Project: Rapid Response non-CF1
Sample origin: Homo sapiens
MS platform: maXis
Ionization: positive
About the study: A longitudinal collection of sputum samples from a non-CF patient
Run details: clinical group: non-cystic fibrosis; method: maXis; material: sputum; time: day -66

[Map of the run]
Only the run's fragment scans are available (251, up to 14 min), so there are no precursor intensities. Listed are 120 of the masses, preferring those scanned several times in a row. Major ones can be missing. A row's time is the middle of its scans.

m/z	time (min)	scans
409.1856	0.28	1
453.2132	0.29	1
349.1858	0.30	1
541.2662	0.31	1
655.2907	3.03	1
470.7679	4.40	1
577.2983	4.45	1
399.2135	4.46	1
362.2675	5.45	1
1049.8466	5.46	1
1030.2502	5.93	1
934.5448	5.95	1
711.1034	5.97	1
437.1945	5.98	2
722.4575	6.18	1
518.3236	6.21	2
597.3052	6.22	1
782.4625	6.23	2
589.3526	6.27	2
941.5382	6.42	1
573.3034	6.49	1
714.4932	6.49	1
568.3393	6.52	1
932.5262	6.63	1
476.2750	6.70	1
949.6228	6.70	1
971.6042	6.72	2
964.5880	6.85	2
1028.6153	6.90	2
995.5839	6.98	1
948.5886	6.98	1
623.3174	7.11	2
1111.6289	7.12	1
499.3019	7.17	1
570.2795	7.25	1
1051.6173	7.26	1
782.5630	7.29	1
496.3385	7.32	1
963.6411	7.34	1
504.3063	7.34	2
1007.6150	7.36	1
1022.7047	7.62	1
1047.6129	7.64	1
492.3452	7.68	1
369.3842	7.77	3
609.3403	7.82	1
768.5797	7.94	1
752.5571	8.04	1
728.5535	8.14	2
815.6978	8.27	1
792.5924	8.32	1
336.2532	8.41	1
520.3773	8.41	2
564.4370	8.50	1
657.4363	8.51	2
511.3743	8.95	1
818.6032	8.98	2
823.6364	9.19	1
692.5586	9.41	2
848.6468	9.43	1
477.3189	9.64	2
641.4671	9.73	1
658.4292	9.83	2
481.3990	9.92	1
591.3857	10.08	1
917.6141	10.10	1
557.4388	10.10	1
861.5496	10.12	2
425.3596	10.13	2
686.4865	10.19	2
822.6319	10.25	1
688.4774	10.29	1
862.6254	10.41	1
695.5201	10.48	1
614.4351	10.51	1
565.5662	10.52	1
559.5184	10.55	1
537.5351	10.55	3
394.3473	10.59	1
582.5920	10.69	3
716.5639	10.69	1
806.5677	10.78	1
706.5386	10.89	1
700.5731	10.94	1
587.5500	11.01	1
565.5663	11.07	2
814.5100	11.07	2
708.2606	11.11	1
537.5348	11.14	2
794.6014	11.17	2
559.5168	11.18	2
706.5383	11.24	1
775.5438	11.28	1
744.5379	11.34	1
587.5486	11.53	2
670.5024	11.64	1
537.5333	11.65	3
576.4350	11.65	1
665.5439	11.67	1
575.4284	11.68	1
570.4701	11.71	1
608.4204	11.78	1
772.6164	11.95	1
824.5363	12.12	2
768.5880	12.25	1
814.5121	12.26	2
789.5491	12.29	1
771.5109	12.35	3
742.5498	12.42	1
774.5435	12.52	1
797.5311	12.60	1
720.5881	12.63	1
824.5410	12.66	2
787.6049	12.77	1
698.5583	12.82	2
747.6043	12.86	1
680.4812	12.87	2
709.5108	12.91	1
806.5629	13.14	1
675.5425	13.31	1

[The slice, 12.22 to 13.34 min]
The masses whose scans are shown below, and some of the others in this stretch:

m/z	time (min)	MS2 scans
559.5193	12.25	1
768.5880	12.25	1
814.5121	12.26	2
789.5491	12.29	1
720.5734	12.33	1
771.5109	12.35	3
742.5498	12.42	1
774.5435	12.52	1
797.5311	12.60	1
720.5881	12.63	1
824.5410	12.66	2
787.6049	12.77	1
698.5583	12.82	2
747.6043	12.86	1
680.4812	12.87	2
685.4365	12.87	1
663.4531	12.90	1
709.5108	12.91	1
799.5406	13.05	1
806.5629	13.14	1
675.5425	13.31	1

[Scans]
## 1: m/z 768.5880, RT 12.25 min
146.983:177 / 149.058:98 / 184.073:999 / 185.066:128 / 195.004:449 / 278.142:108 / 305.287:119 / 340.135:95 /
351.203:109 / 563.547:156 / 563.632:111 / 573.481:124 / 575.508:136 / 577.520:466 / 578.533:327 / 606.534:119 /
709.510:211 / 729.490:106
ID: Ion formula probably C44H83NO7P+. (p = 0.75).
Assigned peaks: 577.520 = C37H69O4+; 195.004 = C5H8O6P+

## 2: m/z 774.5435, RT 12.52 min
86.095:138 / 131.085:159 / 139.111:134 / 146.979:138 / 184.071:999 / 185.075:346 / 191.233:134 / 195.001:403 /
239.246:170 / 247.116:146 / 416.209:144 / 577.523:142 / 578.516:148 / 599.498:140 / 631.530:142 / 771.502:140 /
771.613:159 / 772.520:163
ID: Ion formula probably C45H77NO7P+.

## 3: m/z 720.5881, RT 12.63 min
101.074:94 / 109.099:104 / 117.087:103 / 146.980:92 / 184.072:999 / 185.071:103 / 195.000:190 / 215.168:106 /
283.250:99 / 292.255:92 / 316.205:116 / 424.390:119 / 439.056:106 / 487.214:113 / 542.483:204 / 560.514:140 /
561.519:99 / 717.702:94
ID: Tentatively the lipid PC O-32:0 (C40H83NO7P, [M]+). (p = 0.65).
Assigned peaks: 560.514 = C33H71NO3P+; 215.168 = C15H21N+•

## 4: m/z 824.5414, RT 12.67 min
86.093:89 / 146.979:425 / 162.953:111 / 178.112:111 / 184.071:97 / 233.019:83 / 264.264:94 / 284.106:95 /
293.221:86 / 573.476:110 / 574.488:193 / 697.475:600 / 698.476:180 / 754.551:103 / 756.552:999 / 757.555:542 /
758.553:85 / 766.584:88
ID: Ion formula probably C43H80NNaO10P+. Another ion of the same compound would help confirm this. (p = 0.59).
Assigned peaks: 697.475 = C37H71NaO8P+; 233.019 = C6H11NaO6P+; 146.979 = C3HNO6+•

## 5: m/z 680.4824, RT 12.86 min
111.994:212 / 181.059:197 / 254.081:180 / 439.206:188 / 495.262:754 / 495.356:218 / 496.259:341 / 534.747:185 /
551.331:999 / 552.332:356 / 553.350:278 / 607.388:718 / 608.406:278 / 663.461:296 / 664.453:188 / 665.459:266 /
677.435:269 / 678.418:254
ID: Ion formula probably C42H67NO4P+. This scan alone may not settle the call.

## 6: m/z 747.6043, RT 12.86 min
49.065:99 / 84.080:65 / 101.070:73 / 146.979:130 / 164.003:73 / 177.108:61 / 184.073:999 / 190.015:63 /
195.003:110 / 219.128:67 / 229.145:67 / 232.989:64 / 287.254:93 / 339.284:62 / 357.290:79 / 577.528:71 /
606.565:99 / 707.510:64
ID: Tentatively the lipid SM 36:0;O4 (C41H85N2O8P, [M+H-H2O]+). (p = 0.58).
Assigned peaks: 84.080 = C5H10N+

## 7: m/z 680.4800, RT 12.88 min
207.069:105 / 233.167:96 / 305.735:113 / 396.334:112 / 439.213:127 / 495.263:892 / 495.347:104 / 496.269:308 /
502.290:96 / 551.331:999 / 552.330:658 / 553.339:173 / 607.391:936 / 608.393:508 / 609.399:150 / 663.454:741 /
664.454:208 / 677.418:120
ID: [M+NH4]+ of C42H63O4P, probably Tris(2,4-di-tert-butylphenyl)phosphate, CC(C)(C)c1ccc(OP(=O)(Oc2ccc(C(C)(C)C)cc2C(C)(C)C)Oc2ccc(C(C)(C)C)cc2C(C)(C)C)c(C(C)(C)C)c1. (p = 0.79). Likely class: Organic phosphoric acids and derivatives.
Assigned peaks: 663.454 = C42H64O4P+; 607.391 = C38H56O4P+; 551.331 = C34H48O4P+; 495.263 = C30H40O4P+
Possible structures for C42H63O4P [M+NH4]+ (probability): Tris(2,4-di-tert-butylphenyl)phosphate, CC(C)(C)c1ccc(OP(=O)(Oc2ccc(C(C)(C)C)cc2C(C)(C)C)Oc2ccc(C(C)(C)C)cc2C(C)(C)C)c(C(C)(C)C)c1, p=79%; not listed, p=21%

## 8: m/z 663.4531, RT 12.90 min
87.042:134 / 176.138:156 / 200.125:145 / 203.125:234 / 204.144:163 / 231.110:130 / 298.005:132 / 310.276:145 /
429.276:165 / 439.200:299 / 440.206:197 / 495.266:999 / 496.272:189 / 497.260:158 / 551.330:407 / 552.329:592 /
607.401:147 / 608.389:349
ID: Elutes with scan 7, and together they fit one molecule, C42H63O4P, as [M+NH4]+ there and [M+H]+ here. So this ion is probably C42H64O4P+.

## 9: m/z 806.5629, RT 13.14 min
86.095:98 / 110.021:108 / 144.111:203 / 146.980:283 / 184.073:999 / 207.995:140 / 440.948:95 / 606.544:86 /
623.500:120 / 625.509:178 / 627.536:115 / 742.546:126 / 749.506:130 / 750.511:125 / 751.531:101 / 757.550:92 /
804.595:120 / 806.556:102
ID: Ion formula probably C46H81NO8P+. (p = 0.65).
Assigned peaks: 751.531 = C46H74NO5P+•; 749.506 = C43H74O8P+; 742.546 = C42H79O8P+•; 627.536 = C41H71O4+; 606.544 = C38H72NO4+

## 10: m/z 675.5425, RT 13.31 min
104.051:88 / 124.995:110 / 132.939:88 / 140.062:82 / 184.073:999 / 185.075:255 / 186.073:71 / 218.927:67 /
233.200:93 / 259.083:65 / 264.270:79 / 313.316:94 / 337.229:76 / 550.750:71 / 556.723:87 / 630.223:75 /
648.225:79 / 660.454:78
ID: Likely the lipid SM 32:1;O2 (C37H75N2O6P, [M+H]+). (p = 0.75).
Assigned peaks: 264.270 = C18H34N+; 259.083 = C10H16N2O4P+; 233.200 = C15H25N2+

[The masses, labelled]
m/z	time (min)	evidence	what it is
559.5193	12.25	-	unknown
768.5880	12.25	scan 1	tentatively C44H83NO7P+
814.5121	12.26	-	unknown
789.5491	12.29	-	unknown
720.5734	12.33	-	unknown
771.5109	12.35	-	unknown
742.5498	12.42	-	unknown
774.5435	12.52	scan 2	tentatively C45H77NO7P+
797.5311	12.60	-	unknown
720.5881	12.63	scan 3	tentatively PC O-32:0, C40H83NO7P [M]+
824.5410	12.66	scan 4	tentatively C43H80NNaO10P+
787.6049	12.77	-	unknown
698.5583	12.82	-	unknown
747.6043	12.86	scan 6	tentatively SM 36:0;O4, C41H85N2O8P [M+H-H2O]+
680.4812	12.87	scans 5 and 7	likely Tris(2,4-di-tert-butylphenyl)phosphate, C42H63O4P [M+NH4]+, usually a lab contaminant
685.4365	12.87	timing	probably [M+Na]+ of the molecule that gives 680.4812 (likely Tris(2,4-di-tert-butylphenyl)phosphate), usually a lab contaminant
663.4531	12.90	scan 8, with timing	probably [M+H]+ of the molecule that gives 680.4812 (likely Tris(2,4-di-tert-butylphenyl)phosphate), usually a lab contaminant
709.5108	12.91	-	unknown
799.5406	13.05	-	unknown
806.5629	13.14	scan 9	tentatively C46H81NO8P+
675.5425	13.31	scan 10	likely SM 32:1;O2, C37H75N2O6P [M+H]+

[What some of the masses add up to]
- At 12.87 min, 3 masses probably come from one molecule, likely Tris(2,4-di-tert-butylphenyl)phosphate (C42H63O4P), usually a lab contaminant: 680.4812 [M+NH4]+, 663.4531 [M+H]+ and 685.4365 [M+Na]+.